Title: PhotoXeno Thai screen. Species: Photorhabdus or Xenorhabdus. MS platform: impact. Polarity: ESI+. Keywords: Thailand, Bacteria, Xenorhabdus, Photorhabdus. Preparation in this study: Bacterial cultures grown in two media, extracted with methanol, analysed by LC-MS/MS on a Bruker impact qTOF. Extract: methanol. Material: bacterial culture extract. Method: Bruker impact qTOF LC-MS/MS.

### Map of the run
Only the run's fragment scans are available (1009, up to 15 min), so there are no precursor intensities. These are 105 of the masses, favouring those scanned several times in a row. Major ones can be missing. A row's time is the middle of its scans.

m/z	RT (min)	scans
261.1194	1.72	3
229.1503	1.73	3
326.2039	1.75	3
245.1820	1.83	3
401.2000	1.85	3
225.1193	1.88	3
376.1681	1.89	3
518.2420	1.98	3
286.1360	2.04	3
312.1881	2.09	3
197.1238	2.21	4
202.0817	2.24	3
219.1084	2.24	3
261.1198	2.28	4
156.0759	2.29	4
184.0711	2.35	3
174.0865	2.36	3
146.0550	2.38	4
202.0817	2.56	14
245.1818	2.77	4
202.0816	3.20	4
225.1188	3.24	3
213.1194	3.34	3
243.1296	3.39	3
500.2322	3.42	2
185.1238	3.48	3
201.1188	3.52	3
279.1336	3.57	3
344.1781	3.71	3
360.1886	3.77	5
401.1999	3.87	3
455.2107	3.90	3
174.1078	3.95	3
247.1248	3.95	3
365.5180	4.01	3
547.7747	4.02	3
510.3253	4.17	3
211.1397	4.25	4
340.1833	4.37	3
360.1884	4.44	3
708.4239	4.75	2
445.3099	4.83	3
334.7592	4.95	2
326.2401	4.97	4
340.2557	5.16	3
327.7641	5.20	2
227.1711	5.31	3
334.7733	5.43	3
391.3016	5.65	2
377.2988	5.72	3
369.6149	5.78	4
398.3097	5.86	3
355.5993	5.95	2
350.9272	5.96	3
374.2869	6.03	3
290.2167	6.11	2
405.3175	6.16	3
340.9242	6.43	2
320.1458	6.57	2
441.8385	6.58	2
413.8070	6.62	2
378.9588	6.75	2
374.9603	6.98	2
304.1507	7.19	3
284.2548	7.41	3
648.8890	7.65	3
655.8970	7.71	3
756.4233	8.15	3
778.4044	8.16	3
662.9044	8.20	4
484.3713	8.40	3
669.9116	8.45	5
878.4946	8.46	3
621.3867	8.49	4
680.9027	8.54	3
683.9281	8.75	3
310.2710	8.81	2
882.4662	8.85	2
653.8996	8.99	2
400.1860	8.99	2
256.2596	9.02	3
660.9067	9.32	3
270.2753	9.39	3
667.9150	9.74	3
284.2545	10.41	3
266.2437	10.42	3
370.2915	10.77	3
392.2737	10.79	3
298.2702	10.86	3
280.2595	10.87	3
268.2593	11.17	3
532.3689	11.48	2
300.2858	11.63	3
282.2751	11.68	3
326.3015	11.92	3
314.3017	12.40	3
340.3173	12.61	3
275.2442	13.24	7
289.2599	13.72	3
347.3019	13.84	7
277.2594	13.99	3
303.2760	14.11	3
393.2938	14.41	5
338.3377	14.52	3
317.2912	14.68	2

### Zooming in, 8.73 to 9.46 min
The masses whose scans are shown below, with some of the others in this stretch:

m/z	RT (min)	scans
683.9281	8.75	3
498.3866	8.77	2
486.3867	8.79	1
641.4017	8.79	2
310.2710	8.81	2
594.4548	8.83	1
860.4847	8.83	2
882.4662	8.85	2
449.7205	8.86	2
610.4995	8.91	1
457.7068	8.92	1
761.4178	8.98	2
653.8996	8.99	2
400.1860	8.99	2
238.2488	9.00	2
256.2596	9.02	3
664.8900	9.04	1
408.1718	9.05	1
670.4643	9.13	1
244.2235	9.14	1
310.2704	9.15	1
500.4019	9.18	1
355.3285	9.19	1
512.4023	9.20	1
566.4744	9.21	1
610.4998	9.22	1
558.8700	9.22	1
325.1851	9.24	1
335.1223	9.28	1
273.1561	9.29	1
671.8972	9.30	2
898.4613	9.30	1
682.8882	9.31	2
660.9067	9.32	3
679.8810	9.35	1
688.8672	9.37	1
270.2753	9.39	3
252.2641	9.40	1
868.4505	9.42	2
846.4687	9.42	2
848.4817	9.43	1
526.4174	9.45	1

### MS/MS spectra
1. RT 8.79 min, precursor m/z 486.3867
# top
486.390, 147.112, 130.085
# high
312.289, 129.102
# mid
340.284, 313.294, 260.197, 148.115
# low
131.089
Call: Likely formula C26H51N3O5 ([M+H]+, ion C26H52N3O5+). Confidence 1.00. Class: Polypeptides.
Possible structures for C26H51N3O5 [M+H]+ (probability):
  0.09 CCCCCCCCCCCC(O)CC(=O)NC(C(=O)NC(CCCCN)C(=O)O)C(C)CC (in silico)
  0.04 CCCCCCCCCCCC(O)CC(=O)NC(CC(C)C)C(=O)NC(CCCCN)C(=O)O (in silico)
  0.87 other
Assigned peaks:
  130.085 = C6H12NO2+
  147.112 = C6H15N2O2+
  312.289 = C19H38NO2+
  340.284 = C20H38NO3+
  486.390 = C26H52N3O5+ (precursor)

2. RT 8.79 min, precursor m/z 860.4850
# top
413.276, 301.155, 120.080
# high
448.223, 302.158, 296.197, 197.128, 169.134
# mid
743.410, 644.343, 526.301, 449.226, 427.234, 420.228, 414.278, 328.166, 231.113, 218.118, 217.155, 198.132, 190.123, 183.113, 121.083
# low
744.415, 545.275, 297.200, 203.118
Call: [M+H]+ of C46H65N7O9; a weak lead is xentrivalpeptide A, CC(C)C(NC(=O)Cc1ccccc1)C(=O)NC1C(=O)NC(Cc2ccccc2)C(=O)N2CCCC2C(=O)NC(C(C)C)C(=O)NC(C(C)C)C(=O)NC(C(C)C)C(=O)OC1C or something close to it. Confidence 0.59.
Possible structures for C46H65N7O9 [M+H]+ (probability):
  0.14 xentrivalpeptide A, CC(C)C(NC(=O)Cc1ccccc1)C(=O)NC1C(=O)NC(Cc2ccccc2)C(=O)N2CCCC2C(=O)NC(C(C)C)C(=O)NC(C(C)C)C(=O)NC(C(C)C)C(=O)OC1C
  0.86 other
Assigned peaks:
  120.080 = C8H10N+
  169.134 = C9H17N2O+
  183.113 = C9H15N2O2+
  190.123 = C12H16NO+
  197.128 = C10H17N2O2+
  218.118 = C13H16NO2+

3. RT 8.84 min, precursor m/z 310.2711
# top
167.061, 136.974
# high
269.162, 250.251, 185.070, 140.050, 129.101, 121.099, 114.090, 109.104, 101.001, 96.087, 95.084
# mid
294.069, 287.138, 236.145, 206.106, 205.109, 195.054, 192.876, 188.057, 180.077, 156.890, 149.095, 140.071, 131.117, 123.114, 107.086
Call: Best ion formula, uncertain: C19H36NO2+. A better scan would help confirm this. Some main peaks are unassigned, so the spectrum may be mixed.

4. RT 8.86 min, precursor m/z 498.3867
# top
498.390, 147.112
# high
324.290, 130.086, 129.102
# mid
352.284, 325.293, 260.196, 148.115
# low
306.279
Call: Likely formula C27H51N3O5 ([M+H]+, ion C27H52N3O5+). Confidence 0.81.
Assigned peaks:
  130.086 = C6H12NO2+
  147.112 = C6H15N2O2+
  324.290 = C20H38NO2+
  352.284 = C21H38NO3+
  498.390 = C27H52N3O5+ (precursor)

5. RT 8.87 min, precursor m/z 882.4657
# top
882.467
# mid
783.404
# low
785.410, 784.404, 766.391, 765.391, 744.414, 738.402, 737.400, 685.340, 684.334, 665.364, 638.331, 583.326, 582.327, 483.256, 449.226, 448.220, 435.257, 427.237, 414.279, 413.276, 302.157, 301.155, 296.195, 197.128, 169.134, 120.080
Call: Comes out with scan 2, and together they fit one molecule, C46H65N7O9, as [M+H]+ there and [M+Na]+ here. [M+Na]+ of C46H65N7O9: xentrivalpeptide A, CC(C)C(NC(=O)Cc1ccccc1)C(=O)NC1C(=O)NC(Cc2ccccc2)C(=O)N2CCCC2C(=O)NC(C(C)C)C(=O)NC(C(C)C)C(=O)NC(C(C)C)C(=O)OC1C, or an isomer much like it. Confidence 0.90.
Possible structures for C46H65N7O9 [M+Na]+ (probability):
  0.43 xentrivalpeptide A, CC(C)C(NC(=O)Cc1ccccc1)C(=O)NC1C(=O)NC(Cc2ccccc2)C(=O)N2CCCC2C(=O)NC(C(C)C)C(=O)NC(C(C)C)C(=O)NC(C(C)C)C(=O)OC1C
  0.57 other
Assigned peaks:
  120.080 = C8H10N+
  169.134 = C9H17N2O+
  882.467 = C46H65N7NaO9+ (precursor)

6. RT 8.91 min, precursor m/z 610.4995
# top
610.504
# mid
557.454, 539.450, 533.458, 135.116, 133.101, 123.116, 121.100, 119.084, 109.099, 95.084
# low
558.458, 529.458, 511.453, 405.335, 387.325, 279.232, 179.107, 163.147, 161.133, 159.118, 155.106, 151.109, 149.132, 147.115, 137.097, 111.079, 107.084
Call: Composition C36H68NO6+; not identified further. Confidence 0.99.
Assigned peaks:
  95.084 = C7H11+
  107.084 = C8H11+
  109.099 = C8H13+
  111.079 = C7H11O+
  119.084 = C9H11+
  121.100 = C9H13+
  123.116 = C9H15+
  133.101 = C10H13+
  135.116 = C10H15+
  137.097 = C9H13O+
  147.115 = C11H15+
  149.132 = C11H17+
  155.106 = C9H15O2+
  159.118 = C12H15+
  161.133 = C12H17+
  163.147 = C12H19+
  179.107 = C11H15O2+
  279.232 = C18H31O2+
  405.335 = C26H45O3+
  511.453 = C35H59O2+
  529.458 = C35H61O3+
  533.458 = C34H61O4+ (loss of C2H7NO2)
  557.454 = C36H61O4+ (loss of 2 H2O + NH3)
  610.504 = C36H68NO6+ (precursor)

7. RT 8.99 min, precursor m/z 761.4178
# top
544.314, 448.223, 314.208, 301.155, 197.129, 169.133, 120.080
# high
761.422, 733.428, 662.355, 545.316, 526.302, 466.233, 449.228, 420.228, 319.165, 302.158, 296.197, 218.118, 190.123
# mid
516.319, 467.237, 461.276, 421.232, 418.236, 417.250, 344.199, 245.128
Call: Likely formula C41H56N6O8 ([M+H]+, ion C41H57N6O8+). Confidence 1.00. Class: Peptidomimetics.
Possible structures for C41H56N6O8 [M+H]+ (probability):
  0.13 xentrivalpeptide Q, CC(C)C(NC(=O)Cc1ccccc1)C(=O)NC1C(=O)NC(Cc2ccccc2)C(=O)N2CCCC2C(=O)NC(C(C)C)C(=O)NC(C(C)C)C(=O)OC1C
  0.87 other
Assigned peaks:
  120.080 = C8H10N+
  169.133 = C9H17N2O+
  190.123 = C12H16NO+
  197.129 = C10H17N2O2+
  218.118 = C13H16NO2+
  662.355 = C36H48N5O7+ (loss of C5H9NO)
  733.428 = C40H57N6O7+ (loss of CO)
  761.422 = C41H57N6O8+ (precursor)

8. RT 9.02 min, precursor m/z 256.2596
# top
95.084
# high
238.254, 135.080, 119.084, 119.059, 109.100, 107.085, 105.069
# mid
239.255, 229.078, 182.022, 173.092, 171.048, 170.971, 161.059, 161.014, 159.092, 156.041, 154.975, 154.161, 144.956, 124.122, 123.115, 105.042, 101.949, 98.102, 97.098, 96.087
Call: Candidate ion formulas, none certain: C16H34NO+ 0.32.

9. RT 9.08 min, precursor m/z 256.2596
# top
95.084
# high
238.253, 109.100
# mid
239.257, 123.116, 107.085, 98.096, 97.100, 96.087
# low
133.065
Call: Candidate ion formulas, none certain: C16H34NO+ 0.27.

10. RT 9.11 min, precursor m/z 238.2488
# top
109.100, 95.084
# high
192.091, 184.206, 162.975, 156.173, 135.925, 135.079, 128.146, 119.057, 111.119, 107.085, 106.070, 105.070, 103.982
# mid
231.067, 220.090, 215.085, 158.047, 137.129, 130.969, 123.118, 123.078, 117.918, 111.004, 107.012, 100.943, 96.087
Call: Best ion formula, uncertain: C16H32N+. A better scan would help confirm this. Some main peaks are unassigned, so the spectrum may be mixed.

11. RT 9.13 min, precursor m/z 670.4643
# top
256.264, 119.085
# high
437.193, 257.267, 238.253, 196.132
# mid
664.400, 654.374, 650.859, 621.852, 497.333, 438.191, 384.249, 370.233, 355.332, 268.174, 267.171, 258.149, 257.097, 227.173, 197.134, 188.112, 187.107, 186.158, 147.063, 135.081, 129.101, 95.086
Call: Fragments with one fitting formula: 95.086 C7H11+.

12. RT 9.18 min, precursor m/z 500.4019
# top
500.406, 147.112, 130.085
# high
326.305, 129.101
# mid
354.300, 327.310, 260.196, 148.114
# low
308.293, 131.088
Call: Likely formula C27H53N3O5 ([M+H]+, ion C27H54N3O5+). Confidence 0.99. Class: Polypeptides.
Assigned peaks:
  130.085 = C6H12NO2+
  147.112 = C6H15N2O2+
  260.196 = C12H26N3O3+
  326.305 = C20H40NO2+
  354.300 = C21H40NO3+
  500.406 = C27H54N3O5+ (precursor)

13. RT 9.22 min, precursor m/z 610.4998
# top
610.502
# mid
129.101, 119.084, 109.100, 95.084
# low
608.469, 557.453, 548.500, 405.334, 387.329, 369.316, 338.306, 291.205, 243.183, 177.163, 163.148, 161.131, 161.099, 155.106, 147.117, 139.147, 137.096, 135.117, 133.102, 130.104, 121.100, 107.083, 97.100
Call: Best ion formula, uncertain: C36H68NO6+. Confidence 0.60.
Assigned peaks:
  95.084 = C7H11+
  97.100 = C7H13+
  109.100 = C8H13+
  119.084 = C9H11+
  121.100 = C9H13+
  133.102 = C10H13+
  135.117 = C10H15+
  137.096 = C9H13O+
  139.147 = C10H19+
  147.117 = C11H15+
  155.106 = C9H15O2+
  161.131 = C12H17+
  163.148 = C12H19+
  177.163 = C13H21+
  338.306 = C21H40NO2+
  405.334 = C26H45O3+
  548.500 = C35H66NO3+ (loss of CH2O3)
  557.453 = C36H61O4+ (loss of 2 H2O + NH3)
  610.502 = C36H68NO6+ (precursor)

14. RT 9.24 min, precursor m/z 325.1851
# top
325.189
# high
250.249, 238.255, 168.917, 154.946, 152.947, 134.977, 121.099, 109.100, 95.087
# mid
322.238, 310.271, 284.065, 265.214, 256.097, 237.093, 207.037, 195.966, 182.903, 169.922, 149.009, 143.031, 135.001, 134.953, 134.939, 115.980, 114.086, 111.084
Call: Fragments with one fitting formula: 95.087 C7H11+.

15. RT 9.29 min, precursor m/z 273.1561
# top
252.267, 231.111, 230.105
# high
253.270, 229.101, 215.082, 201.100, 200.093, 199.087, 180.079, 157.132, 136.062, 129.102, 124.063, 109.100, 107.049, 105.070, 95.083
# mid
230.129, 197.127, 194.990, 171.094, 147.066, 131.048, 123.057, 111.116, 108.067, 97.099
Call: Mass differences fit C3H6 to 231.111. Fragments with one fitting formula: 111.116 C8H15+, 97.099 C7H13+.

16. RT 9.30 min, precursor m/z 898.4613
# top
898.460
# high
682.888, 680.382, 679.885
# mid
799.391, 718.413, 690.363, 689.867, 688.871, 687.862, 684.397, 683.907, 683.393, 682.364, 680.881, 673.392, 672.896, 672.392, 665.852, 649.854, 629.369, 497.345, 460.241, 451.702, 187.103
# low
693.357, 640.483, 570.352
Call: Likely formula C46H65N7O10 ([M+Na]+, ion C46H65N7NaO10+). Confidence 0.89. Class: Peptidomimetics. Another ion of the same compound would help confirm this.
Assigned peaks:
  187.103 = C6H16N2NaO3+
  898.460 = C46H65N7NaO10+ (precursor)

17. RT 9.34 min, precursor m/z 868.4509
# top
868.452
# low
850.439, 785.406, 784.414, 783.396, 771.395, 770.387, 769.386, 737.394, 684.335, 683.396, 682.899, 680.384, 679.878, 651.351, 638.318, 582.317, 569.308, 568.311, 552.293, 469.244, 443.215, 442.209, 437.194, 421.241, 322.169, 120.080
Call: Best ion formula, uncertain: C45H63N7NaO9+. Confidence 0.64.
Possible structures for C45H63N7O9 [M+Na]+ (probability):
  0.23 Xentrivalpeptide O, CCC1NC(=O)C(C(C)C)NC(=O)C2CCCN2C(=O)C(Cc2ccccc2)NC(=O)C(NC(=O)C(NC(=O)Cc2ccccc2)C(C)C)C(C)OC(=O)C(C(C)C)NC1=O
  0.77 other
Assigned peaks:
  120.080 = C8H10N+
  850.439 = C45H61N7NaO8+ (loss of H2O)
  868.452 = C45H63N7NaO9+ (precursor)

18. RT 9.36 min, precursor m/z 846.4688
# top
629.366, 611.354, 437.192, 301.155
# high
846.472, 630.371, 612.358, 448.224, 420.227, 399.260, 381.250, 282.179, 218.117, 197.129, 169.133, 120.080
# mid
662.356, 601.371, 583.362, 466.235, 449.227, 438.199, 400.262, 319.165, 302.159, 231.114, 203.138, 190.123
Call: [M+H]+ of C45H63N7O9; a weak lead is Xentrivalpeptide O, CCC1NC(=O)C(C(C)C)NC(=O)C2CCCN2C(=O)C(Cc2ccccc2)NC(=O)C(NC(=O)C(NC(=O)Cc2ccccc2)C(C)C)C(C)OC(=O)C(C(C)C)NC1=O or something close to it. Confidence 0.66. Class: Peptidomimetics.
Assigned peaks:
  120.080 = C8H10N+
  169.133 = C9H17N2O+
  190.123 = C12H16NO+
  203.138 = C9H19N2O3+
  218.117 = C13H16NO2+
  282.179 = C14H24N3O3+
  846.472 = C45H64N7O9+ (precursor)

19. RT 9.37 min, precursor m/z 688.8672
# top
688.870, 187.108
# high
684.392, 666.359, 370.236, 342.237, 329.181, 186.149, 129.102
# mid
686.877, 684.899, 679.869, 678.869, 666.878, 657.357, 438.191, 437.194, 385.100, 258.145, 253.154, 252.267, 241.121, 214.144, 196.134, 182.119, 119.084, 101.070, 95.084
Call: Fragments with one fitting formula: 101.070 C4H9N2O+.

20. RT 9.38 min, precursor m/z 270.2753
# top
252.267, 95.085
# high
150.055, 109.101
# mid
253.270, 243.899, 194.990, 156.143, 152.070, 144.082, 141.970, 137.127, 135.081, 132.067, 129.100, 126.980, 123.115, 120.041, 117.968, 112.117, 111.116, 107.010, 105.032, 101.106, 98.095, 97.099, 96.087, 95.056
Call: Best ion formula, uncertain: C17H36NO+. A better scan would help confirm this. Confidence 0.75.
Assigned peaks:
  95.085 = C7H11+
  97.099 = C7H13+
  98.095 = C6H12N+
  109.101 = C8H13+
  111.116 = C8H15+
  123.115 = C9H15+
  252.267 = C17H34N+ (loss of H2O)

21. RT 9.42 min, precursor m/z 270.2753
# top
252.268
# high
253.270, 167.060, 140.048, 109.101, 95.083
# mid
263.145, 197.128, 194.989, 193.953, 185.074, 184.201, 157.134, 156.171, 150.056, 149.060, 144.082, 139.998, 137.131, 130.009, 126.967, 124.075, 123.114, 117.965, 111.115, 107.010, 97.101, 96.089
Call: Best ion formula, uncertain: C17H36NO+. Confidence 0.58.
Assigned peaks:
  95.083 = C7H11+
  97.101 = C7H13+
  109.101 = C8H13+
  111.115 = C8H15+
  123.114 = C9H15+
  137.131 = C10H17+
  252.268 = C17H34N+ (loss of H2O)

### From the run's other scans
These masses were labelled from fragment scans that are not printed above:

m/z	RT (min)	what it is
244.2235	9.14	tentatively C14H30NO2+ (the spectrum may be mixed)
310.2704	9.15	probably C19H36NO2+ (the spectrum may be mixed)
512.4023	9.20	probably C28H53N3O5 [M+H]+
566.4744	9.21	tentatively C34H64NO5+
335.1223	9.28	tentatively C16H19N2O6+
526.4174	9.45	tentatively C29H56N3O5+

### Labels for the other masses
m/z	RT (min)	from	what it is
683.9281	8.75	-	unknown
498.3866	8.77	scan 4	probably C27H51N3O5 [M+H]+
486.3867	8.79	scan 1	probably C26H51N3O5 [M+H]+
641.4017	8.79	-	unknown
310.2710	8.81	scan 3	tentatively C19H36NO2+ (the spectrum may be mixed)
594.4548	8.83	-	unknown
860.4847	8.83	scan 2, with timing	probably [M+H]+ of the molecule that gives 882.4662 (xentrivalpeptide A or an isomer)
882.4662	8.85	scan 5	xentrivalpeptide A or an isomer, C46H65N7O9 [M+Na]+
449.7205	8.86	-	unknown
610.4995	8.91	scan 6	C36H68NO6+
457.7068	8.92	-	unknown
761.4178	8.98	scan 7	probably C41H56N6O8 [M+H]+
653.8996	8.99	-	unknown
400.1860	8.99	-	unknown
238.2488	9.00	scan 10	tentatively C16H32N+ (the spectrum may be mixed)
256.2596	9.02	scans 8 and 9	unknown
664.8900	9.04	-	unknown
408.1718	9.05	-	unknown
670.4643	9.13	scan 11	unknown
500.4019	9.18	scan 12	probably C27H53N3O5 [M+H]+
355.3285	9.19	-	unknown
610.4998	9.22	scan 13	tentatively C36H68NO6+
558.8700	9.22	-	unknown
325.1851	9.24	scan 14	unknown
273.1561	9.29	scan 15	unknown
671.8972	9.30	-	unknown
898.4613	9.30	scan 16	probably C46H65N7O10 [M+Na]+
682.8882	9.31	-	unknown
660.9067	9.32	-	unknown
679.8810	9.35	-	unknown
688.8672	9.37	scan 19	unknown
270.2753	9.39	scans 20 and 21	tentatively C17H36NO+
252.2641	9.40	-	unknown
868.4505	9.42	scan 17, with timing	probably [M+Na]+ of the molecule that gives 846.4687 (tentatively Xentrivalpeptide O or an isomer)
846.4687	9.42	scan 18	tentatively Xentrivalpeptide O or an isomer, C45H63N7O9 [M+H]+
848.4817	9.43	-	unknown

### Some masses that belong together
- At 8.85 min, 2 masses probably come from one molecule, xentrivalpeptide A or an isomer (C46H65N7O9): 882.4662 [M+Na]+ and 860.4847 [M+H]+.
- At 9.42 min, 2 masses probably come from one molecule, tentatively Xentrivalpeptide O or an isomer (C45H63N7O9): 846.4687 [M+H]+ and 868.4505 [M+Na]+.